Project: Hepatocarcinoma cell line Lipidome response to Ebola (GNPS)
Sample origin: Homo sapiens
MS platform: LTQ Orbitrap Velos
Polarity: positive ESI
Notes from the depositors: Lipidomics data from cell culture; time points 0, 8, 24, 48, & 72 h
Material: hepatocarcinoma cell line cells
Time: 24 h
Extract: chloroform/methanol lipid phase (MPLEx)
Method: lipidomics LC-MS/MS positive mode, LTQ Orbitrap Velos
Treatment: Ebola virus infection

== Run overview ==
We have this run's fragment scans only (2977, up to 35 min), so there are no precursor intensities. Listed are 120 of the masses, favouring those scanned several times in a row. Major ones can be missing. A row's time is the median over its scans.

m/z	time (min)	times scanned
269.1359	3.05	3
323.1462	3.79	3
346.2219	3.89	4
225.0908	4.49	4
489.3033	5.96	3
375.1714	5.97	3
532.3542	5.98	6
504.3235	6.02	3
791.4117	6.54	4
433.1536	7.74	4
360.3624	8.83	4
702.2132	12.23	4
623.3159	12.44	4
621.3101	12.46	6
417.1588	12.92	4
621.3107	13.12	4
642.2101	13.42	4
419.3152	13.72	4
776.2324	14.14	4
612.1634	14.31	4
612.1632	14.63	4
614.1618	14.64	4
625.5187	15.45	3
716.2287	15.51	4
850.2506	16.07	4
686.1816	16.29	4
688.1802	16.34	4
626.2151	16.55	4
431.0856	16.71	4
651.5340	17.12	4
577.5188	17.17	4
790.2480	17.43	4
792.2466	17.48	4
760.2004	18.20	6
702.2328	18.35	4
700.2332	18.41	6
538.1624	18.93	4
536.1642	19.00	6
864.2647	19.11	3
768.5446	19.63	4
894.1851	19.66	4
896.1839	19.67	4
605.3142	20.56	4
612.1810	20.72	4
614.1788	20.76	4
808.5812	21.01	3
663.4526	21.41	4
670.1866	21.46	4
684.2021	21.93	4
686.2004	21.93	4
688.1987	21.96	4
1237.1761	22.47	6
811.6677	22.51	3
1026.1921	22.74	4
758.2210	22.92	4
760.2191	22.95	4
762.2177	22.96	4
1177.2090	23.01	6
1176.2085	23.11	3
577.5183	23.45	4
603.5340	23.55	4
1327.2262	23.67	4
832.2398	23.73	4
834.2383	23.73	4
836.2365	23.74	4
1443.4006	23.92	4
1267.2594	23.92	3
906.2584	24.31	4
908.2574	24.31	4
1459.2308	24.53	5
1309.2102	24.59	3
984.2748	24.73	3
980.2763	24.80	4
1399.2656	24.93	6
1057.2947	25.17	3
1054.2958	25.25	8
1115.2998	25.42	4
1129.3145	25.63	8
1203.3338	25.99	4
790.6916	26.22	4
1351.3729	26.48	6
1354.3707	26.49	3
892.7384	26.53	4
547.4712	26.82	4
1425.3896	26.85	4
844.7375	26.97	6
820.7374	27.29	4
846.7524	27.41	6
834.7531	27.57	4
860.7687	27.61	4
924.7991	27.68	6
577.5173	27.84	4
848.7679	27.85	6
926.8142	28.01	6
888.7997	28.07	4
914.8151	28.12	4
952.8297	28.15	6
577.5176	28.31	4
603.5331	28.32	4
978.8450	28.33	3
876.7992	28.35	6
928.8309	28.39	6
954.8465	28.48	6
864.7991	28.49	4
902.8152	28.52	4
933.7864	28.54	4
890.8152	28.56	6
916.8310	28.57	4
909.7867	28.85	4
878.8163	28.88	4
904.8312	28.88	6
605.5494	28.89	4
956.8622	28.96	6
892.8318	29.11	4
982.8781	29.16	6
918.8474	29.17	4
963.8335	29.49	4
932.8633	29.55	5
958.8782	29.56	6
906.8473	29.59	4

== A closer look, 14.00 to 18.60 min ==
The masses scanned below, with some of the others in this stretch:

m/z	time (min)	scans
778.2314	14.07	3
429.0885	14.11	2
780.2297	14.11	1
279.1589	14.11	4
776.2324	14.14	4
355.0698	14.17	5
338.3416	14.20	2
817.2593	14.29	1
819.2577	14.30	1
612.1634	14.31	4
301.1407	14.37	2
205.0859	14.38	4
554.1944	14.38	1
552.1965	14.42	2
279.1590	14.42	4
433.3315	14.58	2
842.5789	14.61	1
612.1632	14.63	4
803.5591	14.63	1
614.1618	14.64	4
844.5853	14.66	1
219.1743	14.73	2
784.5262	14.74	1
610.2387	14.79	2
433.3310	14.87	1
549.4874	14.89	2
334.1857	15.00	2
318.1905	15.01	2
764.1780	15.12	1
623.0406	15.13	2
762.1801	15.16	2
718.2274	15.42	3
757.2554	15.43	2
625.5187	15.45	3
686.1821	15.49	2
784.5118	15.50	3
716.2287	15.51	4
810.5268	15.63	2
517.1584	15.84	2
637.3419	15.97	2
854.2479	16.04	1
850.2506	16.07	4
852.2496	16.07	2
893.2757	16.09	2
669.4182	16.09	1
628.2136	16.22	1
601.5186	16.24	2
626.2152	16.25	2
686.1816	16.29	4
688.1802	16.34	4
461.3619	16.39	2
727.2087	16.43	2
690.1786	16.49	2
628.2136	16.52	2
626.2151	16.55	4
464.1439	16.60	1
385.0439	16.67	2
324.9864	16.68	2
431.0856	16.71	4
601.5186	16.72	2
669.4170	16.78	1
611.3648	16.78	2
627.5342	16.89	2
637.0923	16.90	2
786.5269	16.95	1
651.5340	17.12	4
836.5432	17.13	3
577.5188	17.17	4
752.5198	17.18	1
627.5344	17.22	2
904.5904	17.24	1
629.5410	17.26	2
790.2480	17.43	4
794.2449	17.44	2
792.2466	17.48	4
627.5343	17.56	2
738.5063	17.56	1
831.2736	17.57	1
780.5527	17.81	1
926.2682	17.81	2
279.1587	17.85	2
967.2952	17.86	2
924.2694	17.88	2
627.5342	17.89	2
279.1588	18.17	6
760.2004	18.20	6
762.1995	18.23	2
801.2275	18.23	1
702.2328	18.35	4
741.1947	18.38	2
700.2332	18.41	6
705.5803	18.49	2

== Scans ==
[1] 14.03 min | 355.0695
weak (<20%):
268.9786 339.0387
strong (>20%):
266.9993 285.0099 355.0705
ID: Reads as siloxane background ion.

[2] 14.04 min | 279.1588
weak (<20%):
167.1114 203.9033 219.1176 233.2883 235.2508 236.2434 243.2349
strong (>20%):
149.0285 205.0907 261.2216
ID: Ion formula C16H23O4+; adduct and structure open. Much of the strong signal is not assigned to this ion.

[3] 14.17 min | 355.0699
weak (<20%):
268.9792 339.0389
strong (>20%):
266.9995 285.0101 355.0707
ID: Reads as siloxane background ion.

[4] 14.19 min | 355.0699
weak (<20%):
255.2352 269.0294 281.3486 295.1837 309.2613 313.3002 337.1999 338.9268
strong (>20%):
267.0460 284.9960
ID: Reads as siloxane background ion. A better scan would help confirm this.

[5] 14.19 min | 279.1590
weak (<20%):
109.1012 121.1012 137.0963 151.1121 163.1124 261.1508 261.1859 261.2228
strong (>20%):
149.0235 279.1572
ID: Likely formula C16H22O4 ([M+H]+, ion C16H23O4+).
Assigned peaks:
109.1012: C8H13+
121.1012: C9H13+
137.0963: C9H13O+
149.0235: C8H5O3+
151.1121: C10H15O+
279.1572: C16H23O4+ precursor

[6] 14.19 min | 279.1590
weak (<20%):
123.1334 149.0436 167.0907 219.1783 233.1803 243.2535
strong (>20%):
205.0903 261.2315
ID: Ion formula C16H23O4+; adduct and structure open. A better scan would help confirm this. Much of the strong signal is not assigned to this ion.

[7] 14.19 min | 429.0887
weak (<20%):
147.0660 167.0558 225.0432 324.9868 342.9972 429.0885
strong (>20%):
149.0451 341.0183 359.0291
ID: Reads as siloxane background ion.

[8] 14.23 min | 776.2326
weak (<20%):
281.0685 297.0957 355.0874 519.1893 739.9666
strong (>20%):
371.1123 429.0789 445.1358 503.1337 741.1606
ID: Reads as siloxane background ion. A better scan would help confirm this.

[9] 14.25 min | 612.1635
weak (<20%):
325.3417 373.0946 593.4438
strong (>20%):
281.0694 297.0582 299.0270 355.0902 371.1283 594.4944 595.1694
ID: Reads as siloxane background ion. A better scan would help confirm this.

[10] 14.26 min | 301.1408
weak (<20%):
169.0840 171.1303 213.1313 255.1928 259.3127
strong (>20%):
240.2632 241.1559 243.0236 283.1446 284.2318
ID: Ion formula probably C16H22NaO4+.

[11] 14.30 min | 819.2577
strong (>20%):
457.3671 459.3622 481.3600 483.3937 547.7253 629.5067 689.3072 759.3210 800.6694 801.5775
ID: Ion formula probably C44H44NaO14+. A better scan would help confirm this. Much of the strong signal is not assigned to this ion.

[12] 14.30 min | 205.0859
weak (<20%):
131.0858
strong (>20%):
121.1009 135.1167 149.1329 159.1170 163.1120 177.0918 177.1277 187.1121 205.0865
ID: Ion formula probably C12H13O3+. A better scan would help confirm this.

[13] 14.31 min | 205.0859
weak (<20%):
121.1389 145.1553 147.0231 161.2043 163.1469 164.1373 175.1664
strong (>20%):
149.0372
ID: Ion formula probably C12H13O3+. A better scan would help confirm this.

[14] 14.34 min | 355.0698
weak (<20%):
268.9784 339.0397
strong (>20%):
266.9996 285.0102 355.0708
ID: Reads as siloxane background ion.

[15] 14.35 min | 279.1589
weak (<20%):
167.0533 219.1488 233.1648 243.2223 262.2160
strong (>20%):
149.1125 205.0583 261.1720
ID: Ion formula C16H23O4+; adduct and structure open. A better scan would help confirm this. Much of the strong signal is not assigned to this ion.

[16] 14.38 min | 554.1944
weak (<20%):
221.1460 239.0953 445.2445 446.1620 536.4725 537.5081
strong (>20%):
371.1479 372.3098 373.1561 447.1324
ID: Tentative formulas, best first: C28H32N3O7S+ 0.13.

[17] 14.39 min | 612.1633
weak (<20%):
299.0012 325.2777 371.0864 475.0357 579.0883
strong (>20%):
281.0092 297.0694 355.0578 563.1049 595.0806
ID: Reads as siloxane background ion. A better scan would help confirm this.

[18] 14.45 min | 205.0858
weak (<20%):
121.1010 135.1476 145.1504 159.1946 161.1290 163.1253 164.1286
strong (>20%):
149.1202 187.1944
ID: Ion formula probably C12H13O3+. A better scan would help confirm this. Much of the strong signal is not assigned to this ion.

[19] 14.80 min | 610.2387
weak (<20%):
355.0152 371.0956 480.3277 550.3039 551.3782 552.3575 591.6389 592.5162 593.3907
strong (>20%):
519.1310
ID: Reads as siloxane background ion. A better scan would help confirm this.

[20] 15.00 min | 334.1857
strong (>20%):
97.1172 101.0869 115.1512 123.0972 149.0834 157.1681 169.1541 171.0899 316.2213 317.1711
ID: Unknown.

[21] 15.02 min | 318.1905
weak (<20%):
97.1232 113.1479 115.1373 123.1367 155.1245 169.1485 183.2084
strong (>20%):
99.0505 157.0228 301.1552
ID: Ion formula C15H28NO6+; adduct and structure open. A better scan would help confirm this. Much of the strong signal is not assigned to this ion.

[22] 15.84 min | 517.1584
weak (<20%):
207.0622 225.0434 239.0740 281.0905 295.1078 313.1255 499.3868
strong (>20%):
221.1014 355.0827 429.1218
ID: Reads as siloxane background ion. A better scan would help confirm this.

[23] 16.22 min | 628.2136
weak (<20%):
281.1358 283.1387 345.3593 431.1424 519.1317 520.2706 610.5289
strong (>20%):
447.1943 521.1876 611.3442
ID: Tentative formulas, best first: C31H38N3O7S2+ 0.08.

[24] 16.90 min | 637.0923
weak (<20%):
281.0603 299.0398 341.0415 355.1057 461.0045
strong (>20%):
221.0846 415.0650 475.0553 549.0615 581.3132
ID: Reads as siloxane background ion. A better scan would help confirm this.

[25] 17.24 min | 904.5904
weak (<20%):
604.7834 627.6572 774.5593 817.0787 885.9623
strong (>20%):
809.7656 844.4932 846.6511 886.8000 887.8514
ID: Ion formula probably C47H87NO13P+. Much of the strong signal is not assigned to this ion.

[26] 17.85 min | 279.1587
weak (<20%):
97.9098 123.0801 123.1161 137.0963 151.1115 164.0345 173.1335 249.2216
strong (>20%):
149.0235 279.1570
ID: Tentatively Dibutyl phthalate, CCCCOC(=O)c1ccccc1C(=O)OCCCC or a related isomer (C16H22O4, [M+H]+). Class: Benzene and substituted derivatives.
Assigned peaks:
137.0963: C9H13O+
149.0235: C8H5O3+
173.1335: C13H17+
279.1570: C16H23O4+ precursor

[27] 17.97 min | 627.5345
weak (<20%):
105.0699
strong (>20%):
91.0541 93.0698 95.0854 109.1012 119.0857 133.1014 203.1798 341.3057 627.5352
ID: Ion formula probably C41H71O4+.
Assigned peaks:
91.0541: C7H7+
93.0698: C7H9+
95.0854: C7H11+
105.0699: C8H9+
109.1012: C8H13+
119.0857: C9H11+
133.1014: C10H13+
203.1798: C15H23+
341.3057: C21H41O3+
627.5352: C41H71O4+ precursor

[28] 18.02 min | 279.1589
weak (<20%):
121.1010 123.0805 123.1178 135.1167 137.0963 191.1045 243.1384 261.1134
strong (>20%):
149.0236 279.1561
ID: Likely formula C16H22O4 ([M+H]+, ion C16H23O4+). Class: Benzene and substituted derivatives.
Assigned peaks:
123.0805: C8H11O+
135.1167: C10H15+
137.0963: C9H13O+
149.0236: C8H5O3+
279.1561: C16H23O4+ precursor

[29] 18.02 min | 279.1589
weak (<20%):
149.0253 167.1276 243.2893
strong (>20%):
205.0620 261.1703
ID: Ion formula C16H23O4+; adduct and structure open. A better scan would help confirm this. Much of the strong signal is not assigned to this ion.

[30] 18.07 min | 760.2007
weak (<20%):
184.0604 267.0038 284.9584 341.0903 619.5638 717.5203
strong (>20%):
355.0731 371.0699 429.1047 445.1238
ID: Reads as siloxane background ion. A better scan would help confirm this.

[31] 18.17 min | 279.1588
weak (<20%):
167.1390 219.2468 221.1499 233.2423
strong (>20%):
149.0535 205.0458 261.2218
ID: Ion formula C16H23O4+; adduct and structure open. A better scan would help confirm this. Much of the strong signal is not assigned to this ion.

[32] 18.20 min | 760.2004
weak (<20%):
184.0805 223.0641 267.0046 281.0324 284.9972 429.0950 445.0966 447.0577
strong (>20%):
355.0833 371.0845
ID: Reads as siloxane background ion. A better scan would help confirm this.

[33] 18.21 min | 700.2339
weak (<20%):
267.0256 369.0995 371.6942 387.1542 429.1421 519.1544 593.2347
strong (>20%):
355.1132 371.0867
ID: Reads as siloxane background ion. A better scan would help confirm this.

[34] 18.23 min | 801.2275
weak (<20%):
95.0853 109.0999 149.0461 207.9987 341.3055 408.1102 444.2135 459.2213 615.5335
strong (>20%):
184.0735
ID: Fragments with one fitting formula: 149.0461 C6H5N4O+, 95.0853 C7H11+.

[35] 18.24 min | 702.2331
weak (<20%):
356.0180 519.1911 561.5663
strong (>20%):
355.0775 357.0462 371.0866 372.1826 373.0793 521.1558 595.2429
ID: Reads as siloxane background ion. A better scan would help confirm this.

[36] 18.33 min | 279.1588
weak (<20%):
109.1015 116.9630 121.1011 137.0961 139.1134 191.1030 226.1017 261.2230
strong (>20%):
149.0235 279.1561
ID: Likely formula C16H22O4 ([M+H]+, ion C16H23O4+). Class: Benzene and substituted derivatives. A better scan would help confirm this.
Assigned peaks:
109.1015: C8H13+
121.1011: C9H13+
137.0961: C9H13O+
149.0235: C8H5O3+
279.1561: C16H23O4+ precursor
Possible structures for C16H22O4 [M+H]+ (probability):
Dibutyl phthalate, CCCCOC(=O)c1ccccc1C(=O)OCCCC (0.12)
Diisobutyl phthalate, CC(C)COC(=O)c1ccccc1C(=O)OCC(C)C (0.04)
Octyl hydrogen phthalate, CCCCCCCCOC(=O)c1ccccc1C(=O)O (0.04)
not listed (0.80)

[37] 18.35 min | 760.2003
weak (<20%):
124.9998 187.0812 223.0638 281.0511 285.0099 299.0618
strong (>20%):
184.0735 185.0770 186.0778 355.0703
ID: Reads as siloxane background ion. A better scan would help confirm this.

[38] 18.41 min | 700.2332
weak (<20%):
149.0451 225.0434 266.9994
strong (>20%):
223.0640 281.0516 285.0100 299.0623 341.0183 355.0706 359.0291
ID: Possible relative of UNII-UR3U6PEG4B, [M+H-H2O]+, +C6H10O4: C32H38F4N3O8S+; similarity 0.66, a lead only.

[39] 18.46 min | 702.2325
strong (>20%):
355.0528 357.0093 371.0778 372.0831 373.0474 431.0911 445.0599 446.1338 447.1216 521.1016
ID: Reads as siloxane background ion. A better scan would help confirm this.

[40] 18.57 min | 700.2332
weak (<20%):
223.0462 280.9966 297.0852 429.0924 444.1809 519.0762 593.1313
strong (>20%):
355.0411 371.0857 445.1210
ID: Reads as siloxane background ion. A better scan would help confirm this.

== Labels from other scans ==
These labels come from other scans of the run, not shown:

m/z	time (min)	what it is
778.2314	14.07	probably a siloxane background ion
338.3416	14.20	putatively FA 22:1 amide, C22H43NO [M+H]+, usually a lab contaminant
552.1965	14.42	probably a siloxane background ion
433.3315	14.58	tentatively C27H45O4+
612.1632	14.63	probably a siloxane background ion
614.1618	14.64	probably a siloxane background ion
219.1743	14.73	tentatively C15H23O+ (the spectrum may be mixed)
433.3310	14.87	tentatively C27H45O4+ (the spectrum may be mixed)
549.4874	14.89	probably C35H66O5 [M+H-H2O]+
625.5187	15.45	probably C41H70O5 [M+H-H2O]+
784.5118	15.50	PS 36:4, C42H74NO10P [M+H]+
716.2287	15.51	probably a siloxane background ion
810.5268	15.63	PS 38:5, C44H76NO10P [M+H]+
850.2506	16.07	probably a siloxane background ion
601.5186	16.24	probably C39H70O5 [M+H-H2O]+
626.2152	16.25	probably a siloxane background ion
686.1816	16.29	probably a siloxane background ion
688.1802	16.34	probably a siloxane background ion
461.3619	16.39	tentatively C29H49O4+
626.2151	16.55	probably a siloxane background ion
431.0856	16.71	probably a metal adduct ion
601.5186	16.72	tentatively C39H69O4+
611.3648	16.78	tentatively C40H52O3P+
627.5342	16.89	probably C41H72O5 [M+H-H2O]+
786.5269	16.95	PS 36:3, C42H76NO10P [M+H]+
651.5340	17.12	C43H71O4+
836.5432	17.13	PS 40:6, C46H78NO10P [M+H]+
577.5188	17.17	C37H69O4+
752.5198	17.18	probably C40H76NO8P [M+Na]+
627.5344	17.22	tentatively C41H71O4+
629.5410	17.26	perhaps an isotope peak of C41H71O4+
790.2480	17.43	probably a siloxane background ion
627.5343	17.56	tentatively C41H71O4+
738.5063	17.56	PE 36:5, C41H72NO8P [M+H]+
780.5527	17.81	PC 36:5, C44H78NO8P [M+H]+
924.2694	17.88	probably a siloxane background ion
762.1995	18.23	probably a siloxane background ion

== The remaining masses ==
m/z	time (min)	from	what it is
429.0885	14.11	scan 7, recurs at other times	probably a siloxane background ion (perhaps background, or a peak's tail)
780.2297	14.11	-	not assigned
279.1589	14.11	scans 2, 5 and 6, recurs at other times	probably C16H22O4 [M+H]+ (perhaps background, or a peak's tail)
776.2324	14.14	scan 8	probably a siloxane background ion
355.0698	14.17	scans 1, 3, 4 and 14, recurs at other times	probably a siloxane background ion (perhaps background, or a peak's tail)
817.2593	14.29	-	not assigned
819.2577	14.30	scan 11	tentatively C44H44NaO14+ (the spectrum may be mixed)
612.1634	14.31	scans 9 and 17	probably a siloxane background ion
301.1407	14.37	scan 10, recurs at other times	tentatively C16H22NaO4+ (perhaps background, or a peak's tail)
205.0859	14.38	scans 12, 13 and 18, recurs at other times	tentatively C12H13O3+ (perhaps background, or a peak's tail)
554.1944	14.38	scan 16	not assigned
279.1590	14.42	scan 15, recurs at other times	probably C16H23O4+ (the spectrum may be mixed) (perhaps background, or a peak's tail)
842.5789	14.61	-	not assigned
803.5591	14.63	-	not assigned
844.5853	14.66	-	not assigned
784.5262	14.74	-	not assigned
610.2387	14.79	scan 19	probably a siloxane background ion
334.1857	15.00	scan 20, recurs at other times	not assigned (perhaps background, or a peak's tail)
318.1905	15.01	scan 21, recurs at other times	probably C15H28NO6+ (the spectrum may be mixed) (perhaps background, or a peak's tail)
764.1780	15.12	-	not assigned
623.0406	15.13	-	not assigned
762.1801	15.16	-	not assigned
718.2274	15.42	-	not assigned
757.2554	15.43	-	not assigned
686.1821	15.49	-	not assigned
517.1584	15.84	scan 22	probably a siloxane background ion
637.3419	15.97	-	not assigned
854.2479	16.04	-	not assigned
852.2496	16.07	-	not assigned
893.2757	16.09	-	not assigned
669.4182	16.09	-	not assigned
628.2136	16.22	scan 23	not assigned
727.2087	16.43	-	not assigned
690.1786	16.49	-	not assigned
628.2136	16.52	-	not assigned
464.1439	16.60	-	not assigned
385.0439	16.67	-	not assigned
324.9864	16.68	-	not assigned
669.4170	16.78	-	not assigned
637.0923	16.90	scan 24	probably a siloxane background ion
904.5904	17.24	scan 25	tentatively C47H87NO13P+ (the spectrum may be mixed)
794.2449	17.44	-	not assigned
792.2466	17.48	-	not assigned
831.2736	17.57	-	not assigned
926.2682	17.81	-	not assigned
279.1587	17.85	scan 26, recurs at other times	tentatively Dibutyl phthalate or an isomer, C16H22O4 [M+H]+, usually a lab contaminant (perhaps background, or a peak's tail)
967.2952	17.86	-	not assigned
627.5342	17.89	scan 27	tentatively C41H71O4+
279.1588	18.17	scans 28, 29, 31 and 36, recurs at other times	probably C16H22O4 [M+H]+ (perhaps background, or a peak's tail)
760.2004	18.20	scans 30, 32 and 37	probably a siloxane background ion
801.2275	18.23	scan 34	not assigned
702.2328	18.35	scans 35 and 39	probably a siloxane background ion
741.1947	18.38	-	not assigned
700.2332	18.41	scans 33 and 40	probably a siloxane background ion
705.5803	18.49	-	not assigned